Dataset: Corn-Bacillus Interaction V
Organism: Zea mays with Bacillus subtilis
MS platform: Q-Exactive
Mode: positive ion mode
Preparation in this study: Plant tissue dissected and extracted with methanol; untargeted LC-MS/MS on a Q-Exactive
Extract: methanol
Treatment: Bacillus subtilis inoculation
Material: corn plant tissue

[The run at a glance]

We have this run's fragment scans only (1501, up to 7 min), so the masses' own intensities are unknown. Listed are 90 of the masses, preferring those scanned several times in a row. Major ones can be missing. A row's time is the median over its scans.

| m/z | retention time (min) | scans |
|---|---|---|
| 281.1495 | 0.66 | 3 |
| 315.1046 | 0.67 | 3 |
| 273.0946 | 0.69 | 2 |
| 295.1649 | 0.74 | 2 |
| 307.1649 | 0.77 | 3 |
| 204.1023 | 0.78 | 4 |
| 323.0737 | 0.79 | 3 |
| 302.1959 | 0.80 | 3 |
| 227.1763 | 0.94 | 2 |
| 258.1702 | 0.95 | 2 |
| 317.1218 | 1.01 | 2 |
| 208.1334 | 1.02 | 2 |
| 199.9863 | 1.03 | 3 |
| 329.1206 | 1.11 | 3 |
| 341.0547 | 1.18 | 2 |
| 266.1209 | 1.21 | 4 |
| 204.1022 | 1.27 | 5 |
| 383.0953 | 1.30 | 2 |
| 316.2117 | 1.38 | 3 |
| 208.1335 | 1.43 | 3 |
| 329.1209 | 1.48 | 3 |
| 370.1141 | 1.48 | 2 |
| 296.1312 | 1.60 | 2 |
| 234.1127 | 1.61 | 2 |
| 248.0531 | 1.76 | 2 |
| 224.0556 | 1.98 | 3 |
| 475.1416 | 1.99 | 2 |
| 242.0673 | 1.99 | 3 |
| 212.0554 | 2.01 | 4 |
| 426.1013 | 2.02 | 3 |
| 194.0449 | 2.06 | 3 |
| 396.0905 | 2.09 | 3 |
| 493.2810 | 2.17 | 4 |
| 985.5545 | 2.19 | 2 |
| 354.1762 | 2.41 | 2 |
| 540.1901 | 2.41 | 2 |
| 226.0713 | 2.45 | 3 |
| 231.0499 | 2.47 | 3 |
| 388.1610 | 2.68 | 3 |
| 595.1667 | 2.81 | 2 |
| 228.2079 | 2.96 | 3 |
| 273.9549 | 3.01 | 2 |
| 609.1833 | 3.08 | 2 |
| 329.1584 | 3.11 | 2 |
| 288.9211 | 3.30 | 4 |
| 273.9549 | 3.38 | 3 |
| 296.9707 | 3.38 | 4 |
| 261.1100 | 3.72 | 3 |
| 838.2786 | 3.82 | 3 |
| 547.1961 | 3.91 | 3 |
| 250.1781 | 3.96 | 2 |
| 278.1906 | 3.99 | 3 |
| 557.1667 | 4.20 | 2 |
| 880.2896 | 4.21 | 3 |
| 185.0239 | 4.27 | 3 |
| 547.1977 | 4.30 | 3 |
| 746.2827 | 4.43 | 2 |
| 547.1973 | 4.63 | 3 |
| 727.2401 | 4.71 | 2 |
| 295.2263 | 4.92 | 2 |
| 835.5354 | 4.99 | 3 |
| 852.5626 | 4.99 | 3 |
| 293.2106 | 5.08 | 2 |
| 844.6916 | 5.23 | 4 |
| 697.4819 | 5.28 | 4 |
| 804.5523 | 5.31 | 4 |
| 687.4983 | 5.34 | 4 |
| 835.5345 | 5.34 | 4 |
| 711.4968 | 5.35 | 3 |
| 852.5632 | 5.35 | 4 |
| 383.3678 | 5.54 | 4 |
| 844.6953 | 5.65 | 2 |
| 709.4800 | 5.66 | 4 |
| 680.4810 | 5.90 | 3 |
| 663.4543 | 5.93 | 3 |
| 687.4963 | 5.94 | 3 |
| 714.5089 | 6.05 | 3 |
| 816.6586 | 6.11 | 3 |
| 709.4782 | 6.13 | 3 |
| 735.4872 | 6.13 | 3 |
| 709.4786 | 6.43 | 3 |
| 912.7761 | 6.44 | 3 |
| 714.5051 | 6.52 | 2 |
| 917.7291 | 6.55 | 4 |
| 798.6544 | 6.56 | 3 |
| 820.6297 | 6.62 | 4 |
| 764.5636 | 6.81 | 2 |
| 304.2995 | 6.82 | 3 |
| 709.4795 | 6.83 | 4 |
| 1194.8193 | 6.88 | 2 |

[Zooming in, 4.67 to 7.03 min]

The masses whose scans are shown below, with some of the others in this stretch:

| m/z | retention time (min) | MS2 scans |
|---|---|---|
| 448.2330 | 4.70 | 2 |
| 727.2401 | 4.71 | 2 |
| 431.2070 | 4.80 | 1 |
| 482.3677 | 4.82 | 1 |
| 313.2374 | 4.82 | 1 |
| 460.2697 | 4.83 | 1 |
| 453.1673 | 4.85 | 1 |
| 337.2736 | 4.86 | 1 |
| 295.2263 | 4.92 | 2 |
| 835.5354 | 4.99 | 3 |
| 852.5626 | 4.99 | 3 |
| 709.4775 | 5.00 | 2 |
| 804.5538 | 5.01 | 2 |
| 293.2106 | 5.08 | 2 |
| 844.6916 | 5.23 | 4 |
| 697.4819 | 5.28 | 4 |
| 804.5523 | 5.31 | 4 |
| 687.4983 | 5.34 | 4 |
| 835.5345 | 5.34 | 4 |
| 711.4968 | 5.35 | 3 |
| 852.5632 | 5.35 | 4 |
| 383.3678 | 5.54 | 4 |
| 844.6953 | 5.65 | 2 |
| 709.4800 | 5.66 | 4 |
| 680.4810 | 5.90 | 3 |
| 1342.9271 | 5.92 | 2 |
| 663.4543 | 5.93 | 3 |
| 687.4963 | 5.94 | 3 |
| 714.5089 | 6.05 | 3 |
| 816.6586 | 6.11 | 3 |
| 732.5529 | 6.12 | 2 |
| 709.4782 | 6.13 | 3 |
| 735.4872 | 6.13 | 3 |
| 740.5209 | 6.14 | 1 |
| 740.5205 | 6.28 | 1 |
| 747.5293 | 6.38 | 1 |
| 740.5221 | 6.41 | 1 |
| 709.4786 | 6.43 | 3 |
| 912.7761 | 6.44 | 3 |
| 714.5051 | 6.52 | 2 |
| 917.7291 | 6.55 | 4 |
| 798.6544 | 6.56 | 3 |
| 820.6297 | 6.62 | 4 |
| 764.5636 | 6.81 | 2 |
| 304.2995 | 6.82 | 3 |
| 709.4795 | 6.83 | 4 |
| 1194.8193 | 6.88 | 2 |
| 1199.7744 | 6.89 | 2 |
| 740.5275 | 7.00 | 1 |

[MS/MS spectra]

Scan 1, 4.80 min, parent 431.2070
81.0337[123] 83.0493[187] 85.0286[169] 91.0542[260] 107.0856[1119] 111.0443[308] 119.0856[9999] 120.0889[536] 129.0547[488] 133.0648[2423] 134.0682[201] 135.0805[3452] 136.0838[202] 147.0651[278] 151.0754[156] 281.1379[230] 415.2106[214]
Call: Fragment formulas: 135.0805 C9H11O+, 133.0648 C9H9O+, 129.0547 C6H9O3+, 119.0856 C9H11+, 107.0856 C8H11+. Tentative composition C24H31O7+. Confidence 0.58.

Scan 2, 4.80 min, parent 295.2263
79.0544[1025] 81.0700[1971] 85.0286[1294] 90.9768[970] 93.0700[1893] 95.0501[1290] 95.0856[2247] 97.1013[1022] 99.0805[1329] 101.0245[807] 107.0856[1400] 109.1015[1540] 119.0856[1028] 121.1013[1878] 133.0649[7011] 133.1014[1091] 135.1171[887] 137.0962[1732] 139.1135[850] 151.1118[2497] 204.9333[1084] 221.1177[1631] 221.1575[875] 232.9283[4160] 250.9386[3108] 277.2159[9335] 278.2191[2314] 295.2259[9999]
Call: Tentative composition C18H31O3+. Confidence 0.80.

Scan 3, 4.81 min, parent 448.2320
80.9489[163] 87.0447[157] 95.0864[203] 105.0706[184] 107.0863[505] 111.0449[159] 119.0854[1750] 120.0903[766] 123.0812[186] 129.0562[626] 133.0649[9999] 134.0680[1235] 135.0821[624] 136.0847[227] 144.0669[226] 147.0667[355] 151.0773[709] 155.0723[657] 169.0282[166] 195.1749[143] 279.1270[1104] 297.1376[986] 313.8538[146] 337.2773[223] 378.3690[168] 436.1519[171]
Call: Assigned product ions: 133.0649 C9H9O+, 119.0854 C9H11+, 107.0863 C8H11+. C24H34NO7+; most likely C24H30O7 as [M+NH4]+. No structure assigned. Confidence 0.76.

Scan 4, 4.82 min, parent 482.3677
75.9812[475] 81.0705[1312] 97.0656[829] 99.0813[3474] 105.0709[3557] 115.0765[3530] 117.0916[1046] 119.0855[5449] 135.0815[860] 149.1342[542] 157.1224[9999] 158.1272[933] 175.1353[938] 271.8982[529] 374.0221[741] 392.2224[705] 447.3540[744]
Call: Fragments: 157.1224 C9H17O2+, 119.0855 C9H11+. C24H52NO8+; most likely C24H48O8 as [M+NH4]+. No structure assigned. Confidence 0.84. Class: Organooxygen compounds.
Ranked candidates for C24H48O8 [M+NH4]+: C=CCOCC(C)OCC(C)OCC(C)OCC(C)OCC(C)OCC(C)OCC(C)O (in silico) (18%) | C=CCOC(C)COC(C)COC(C)COC(C)COC(C)COC(C)COC(C)CO (in silico) (3%) | something else (79%)

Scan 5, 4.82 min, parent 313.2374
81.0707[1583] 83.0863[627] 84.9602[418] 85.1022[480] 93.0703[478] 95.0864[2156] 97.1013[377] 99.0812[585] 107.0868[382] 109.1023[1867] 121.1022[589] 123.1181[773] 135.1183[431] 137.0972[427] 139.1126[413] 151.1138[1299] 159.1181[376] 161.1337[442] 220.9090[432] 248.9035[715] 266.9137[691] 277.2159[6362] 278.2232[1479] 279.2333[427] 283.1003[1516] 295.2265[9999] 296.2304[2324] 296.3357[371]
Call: Assigned ions: 295.2265 C18H31O3+, 277.2159 C18H29O2+, 95.0864 C7H11+. C18H33O4+; most likely C18H32O4 as [M+H]+. No structure assigned. Confidence 0.75.

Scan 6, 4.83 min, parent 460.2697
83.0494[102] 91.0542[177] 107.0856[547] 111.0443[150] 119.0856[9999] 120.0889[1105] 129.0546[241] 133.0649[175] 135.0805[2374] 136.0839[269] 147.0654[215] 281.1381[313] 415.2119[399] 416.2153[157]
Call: C26H38NO6+; most likely C26H34O6 as [M+NH4]+. No structure assigned. This scan alone may not settle the call. Confidence 0.73.

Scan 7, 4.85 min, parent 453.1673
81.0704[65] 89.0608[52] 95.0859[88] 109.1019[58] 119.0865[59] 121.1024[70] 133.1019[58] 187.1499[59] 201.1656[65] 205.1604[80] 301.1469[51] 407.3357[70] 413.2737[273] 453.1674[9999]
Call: Tentative composition C24H30KO6+. This scan alone may not settle the call.

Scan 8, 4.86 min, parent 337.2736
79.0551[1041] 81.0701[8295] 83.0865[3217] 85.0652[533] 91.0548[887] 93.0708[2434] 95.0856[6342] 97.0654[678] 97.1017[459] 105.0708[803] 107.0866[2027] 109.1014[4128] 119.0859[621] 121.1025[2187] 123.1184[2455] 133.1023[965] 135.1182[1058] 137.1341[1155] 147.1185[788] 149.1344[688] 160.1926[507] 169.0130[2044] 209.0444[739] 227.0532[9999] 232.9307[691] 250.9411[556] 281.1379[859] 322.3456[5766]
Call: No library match. No formula scored well. Fragments with one fitting formula: 109.1014 C8H13+, 95.0856 C7H11+, 91.0548 C7H7+, 81.0701 C6H9+, 79.0551 C6H7+.

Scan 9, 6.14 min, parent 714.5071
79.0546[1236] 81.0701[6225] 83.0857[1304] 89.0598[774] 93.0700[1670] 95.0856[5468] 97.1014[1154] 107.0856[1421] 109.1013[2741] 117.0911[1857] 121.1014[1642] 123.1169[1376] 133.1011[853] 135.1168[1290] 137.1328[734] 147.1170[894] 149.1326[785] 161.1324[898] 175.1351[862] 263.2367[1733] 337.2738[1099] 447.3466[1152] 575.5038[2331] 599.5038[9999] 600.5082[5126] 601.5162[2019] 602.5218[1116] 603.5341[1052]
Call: Composition C39H73NO8P+; not identified further. Another ion of the same compound would help confirm this. Confidence 0.92.

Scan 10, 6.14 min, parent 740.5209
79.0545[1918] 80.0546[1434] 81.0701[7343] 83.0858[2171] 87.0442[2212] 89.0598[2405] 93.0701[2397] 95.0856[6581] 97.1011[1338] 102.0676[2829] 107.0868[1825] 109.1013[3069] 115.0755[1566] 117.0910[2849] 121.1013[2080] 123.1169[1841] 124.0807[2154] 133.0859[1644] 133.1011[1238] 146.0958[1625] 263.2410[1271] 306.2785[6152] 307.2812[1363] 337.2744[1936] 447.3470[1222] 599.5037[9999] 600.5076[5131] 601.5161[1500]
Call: Assigned ions: 599.5037 C39H67O4+, 306.2785 C20H36NO+, 117.0910 C6H13O2+, 109.1013 C8H13+, 95.0856 C7H11+, 81.0701 C6H9+. Composition C41H75NO8P+; not identified further. Confidence 1.00.

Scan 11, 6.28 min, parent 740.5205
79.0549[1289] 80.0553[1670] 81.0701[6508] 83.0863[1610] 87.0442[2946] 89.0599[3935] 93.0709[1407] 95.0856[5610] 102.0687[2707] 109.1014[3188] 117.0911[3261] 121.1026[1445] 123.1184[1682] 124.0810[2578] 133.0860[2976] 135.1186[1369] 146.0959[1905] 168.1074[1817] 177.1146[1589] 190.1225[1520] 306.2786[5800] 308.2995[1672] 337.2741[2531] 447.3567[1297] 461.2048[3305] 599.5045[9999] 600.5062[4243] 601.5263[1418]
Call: Level 3: PE 36:4 | C41H74NO8P | [M+H]+. Sum composition; the individual chains are not resolved.

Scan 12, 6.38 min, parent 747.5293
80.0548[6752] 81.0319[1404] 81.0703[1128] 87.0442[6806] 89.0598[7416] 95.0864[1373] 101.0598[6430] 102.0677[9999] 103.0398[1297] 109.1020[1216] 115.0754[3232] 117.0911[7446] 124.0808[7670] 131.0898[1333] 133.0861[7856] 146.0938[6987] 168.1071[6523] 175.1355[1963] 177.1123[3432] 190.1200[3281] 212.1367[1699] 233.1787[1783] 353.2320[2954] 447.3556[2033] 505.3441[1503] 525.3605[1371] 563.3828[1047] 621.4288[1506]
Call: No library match. No formula scored well. Fragments with one fitting formula: 133.0861 C6H13O3+, 117.0911 C6H13O2+, 101.0598 C5H9O2+, 89.0598 C4H9O2+, 87.0442 C4H7O2+.

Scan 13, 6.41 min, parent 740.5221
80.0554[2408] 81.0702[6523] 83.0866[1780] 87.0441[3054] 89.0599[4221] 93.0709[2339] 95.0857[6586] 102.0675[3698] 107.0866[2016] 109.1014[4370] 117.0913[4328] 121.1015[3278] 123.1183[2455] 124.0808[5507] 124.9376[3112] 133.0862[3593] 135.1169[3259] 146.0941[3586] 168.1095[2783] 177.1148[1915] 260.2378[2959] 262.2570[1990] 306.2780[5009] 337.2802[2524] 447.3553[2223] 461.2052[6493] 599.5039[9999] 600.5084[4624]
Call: Lipid: PE 36:4 (C41H74NO8P, [M+H]+).

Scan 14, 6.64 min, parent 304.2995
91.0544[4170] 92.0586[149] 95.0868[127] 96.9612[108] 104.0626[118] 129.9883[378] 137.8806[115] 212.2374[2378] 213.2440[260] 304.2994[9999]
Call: Benzododecinium, CCCCCCCCCCCC[N+](C)(C)Cc1ccccc1 or a close isomer (C21H38N, [M]+). Confidence 0.96.
Ranked candidates for C21H38N [M]+: Benzododecinium, CCCCCCCCCCCC[N+](C)(C)Cc1ccccc1 (48%) | something else (52%)

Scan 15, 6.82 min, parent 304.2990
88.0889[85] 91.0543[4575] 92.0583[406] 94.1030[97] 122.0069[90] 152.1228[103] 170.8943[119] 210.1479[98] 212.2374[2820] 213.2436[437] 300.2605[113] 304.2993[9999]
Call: Benzododecinium, CCCCCCCCCCCC[N+](C)(C)Cc1ccccc1 or a close isomer (C21H38N, [M]+). Confidence 0.94. Class: Benzene and substituted derivatives.

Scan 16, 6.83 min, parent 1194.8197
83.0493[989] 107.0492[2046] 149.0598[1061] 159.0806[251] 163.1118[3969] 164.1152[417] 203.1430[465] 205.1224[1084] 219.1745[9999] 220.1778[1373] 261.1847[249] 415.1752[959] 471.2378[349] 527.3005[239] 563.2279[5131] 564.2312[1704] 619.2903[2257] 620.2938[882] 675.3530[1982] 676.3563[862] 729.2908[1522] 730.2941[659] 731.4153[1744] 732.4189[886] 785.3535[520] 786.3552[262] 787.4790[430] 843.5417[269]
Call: Peaks explained: 675.3530 C40H51O9+, 219.1745 C15H23O+, 163.1118 C11H15O+, 107.0492 C7H7O+. [M+NH4]+ of C73H108O12, probably Antioxidant 1010, CC(C)(C)c1cc(CCC(=O)OCC(COC(=O)CCc2cc(C(C)(C)C)c(O)c(C(C)(C)C)c2)(COC(=O)CCc2cc(C(C)(C)C)c(O)c(C(C)(C)C)c2)COC(=O)CCc2cc(C(C)(C)C)c(O)c(C(C)(C)C)c2)cc(C(C)(C)C)c1O. Confidence 0.84.
Ranked candidates for C73H108O12 [M+NH4]+: Antioxidant 1010, CC(C)(C)c1cc(CCC(=O)OCC(COC(=O)CCc2cc(C(C)(C)C)c(O)c(C(C)(C)C)c2)(COC(=O)CCc2cc(C(C)(C)C)c(O)c(C(C)(C)C)c2)COC(=O)CCc2cc(C(C)(C)C)c(O)c(C(C)(C)C)c2)cc(C(C)(C)C)c1O (84%) | something else (16%)

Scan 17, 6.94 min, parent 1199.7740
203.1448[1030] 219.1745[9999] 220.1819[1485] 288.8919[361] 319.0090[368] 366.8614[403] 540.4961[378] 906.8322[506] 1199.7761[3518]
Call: Comes out with scan 16, and the two masses fit one molecule, C73H108O12, as [M+NH4]+ there and [M+Na]+ here. C73H108O12, seen as [M+Na]+; assigned to Antioxidant 1010, CC(C)(C)c1cc(CCC(=O)OCC(COC(=O)CCc2cc(C(C)(C)C)c(O)c(C(C)(C)C)c2)(COC(=O)CCc2cc(C(C)(C)C)c(O)c(C(C)(C)C)c2)COC(=O)CCc2cc(C(C)(C)C)c(O)c(C(C)(C)C)c2)cc(C(C)(C)C)c1O. Confidence 0.95.
Ranked candidates for C73H108O12 [M+Na]+: Antioxidant 1010, CC(C)(C)c1cc(CCC(=O)OCC(COC(=O)CCc2cc(C(C)(C)C)c(O)c(C(C)(C)C)c2)(COC(=O)CCc2cc(C(C)(C)C)c(O)c(C(C)(C)C)c2)COC(=O)CCc2cc(C(C)(C)C)c(O)c(C(C)(C)C)c2)cc(C(C)(C)C)c1O (95%) | something else (5%)

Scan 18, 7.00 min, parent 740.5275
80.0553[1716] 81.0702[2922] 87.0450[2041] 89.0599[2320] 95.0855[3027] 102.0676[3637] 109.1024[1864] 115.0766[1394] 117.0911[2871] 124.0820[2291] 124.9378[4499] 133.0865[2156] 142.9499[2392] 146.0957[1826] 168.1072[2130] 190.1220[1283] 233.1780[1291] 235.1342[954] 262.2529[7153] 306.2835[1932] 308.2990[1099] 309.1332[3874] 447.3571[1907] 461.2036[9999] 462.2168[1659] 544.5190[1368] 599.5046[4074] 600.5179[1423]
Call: Fragments are those of a phosphatidylethanolamine. Mass fits PE 36:4, C41H74NO8P, as [M+H]+.

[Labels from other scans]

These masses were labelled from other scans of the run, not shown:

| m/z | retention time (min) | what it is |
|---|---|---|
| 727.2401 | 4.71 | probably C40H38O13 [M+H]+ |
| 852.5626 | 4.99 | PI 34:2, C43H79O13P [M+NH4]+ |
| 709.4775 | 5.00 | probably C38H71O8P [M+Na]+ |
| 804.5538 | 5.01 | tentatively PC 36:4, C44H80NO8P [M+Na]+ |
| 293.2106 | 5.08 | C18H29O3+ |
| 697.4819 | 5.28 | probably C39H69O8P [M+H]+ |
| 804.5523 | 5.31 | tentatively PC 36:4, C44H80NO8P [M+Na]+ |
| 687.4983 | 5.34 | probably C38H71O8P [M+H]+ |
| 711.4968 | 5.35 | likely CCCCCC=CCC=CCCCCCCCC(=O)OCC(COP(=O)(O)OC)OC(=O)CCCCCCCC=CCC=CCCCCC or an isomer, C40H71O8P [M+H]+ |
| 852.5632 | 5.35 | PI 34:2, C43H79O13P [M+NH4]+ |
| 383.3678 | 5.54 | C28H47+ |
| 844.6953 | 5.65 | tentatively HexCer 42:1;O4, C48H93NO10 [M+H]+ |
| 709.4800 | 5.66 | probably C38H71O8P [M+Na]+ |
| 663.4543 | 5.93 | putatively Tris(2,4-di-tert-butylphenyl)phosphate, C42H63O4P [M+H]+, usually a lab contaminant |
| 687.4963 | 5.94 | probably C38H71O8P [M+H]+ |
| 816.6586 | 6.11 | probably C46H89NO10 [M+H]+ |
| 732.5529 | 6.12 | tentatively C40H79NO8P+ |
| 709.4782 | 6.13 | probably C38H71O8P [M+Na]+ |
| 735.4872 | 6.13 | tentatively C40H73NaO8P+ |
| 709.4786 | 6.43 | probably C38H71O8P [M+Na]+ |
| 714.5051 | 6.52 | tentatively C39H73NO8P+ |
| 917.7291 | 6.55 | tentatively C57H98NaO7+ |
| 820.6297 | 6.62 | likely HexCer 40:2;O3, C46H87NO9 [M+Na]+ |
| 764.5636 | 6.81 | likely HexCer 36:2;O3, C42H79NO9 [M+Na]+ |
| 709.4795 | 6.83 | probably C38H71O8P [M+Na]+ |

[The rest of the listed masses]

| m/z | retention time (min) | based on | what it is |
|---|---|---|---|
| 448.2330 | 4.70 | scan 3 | probably C24H30O7 [M+NH4]+ |
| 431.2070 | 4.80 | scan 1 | tentatively C24H31O7+ |
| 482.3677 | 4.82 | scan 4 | probably C24H48O8 [M+NH4]+ |
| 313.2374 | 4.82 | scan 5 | probably C18H32O4 [M+H]+ |
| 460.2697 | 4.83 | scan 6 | probably C26H34O6 [M+NH4]+ |
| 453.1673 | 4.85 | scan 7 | tentatively C24H30KO6+ |
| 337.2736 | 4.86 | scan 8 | not assigned |
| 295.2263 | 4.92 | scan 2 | tentatively C18H31O3+ |
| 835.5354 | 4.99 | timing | probably [M+H]+ of the molecule that gives 852.5626 (PI 34:2) |
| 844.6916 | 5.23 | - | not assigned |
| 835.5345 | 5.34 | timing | probably [M+H]+ of the molecule that gives 852.5632 (PI 34:2) |
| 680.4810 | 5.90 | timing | probably [M+NH4]+ of the molecule that gives 663.4543 (putatively Tris(2,4-di-tert-butylphenyl)phosphate), usually a lab contaminant |
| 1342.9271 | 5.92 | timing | probably [2M+NH4]+ of the molecule that gives 663.4543 (putatively Tris(2,4-di-tert-butylphenyl)phosphate), usually a lab contaminant |
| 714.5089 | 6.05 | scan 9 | probably C39H73NO8P+ |
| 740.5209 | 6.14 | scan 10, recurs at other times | C41H75NO8P+ (perhaps background, or a peak's tail) |
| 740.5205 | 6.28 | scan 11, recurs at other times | PE 36:4, C41H74NO8P [M+H]+ (perhaps background, or a peak's tail) |
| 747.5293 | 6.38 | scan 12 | not assigned |
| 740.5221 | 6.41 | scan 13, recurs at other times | PE 36:4, C41H74NO8P [M+H]+ (perhaps background, or a peak's tail) |
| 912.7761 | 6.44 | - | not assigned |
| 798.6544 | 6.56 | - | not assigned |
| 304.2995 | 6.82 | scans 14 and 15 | Benzododecinium or an isomer, C21H38N [M]+, usually a lab contaminant |
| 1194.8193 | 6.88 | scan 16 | likely Antioxidant 1010, C73H108O12 [M+NH4]+, usually a lab contaminant |
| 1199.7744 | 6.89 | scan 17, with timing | probably [M+Na]+ of the molecule that gives 1194.8193 (likely Antioxidant 1010), usually a lab contaminant |
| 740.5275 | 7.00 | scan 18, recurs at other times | PE 36:4, C41H74NO8P [M+H]+ (perhaps background, or a peak's tail) |

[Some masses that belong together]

- At 4.99 min, 2 masses probably come from one molecule, PI 34:2 (C43H79O13P): 852.5626 [M+NH4]+ and 835.5354 [M+H]+.
- At 5.35 min, 2 masses probably come from one molecule, PI 34:2 (C43H79O13P): 852.5632 [M+NH4]+ and 835.5345 [M+H]+.
- At 5.93 min, 3 masses probably come from one molecule, putatively Tris(2,4-di-tert-butylphenyl)phosphate (C42H63O4P), usually a lab contaminant: 663.4543 [M+H]+, 680.4810 [M+NH4]+ and 1342.9271 [2M+NH4]+.
- At 6.88 min, 2 masses probably come from one molecule, likely Antioxidant 1010 (C73H108O12), usually a lab contaminant: 1194.8193 [M+NH4]+ and 1199.7744 [M+Na]+.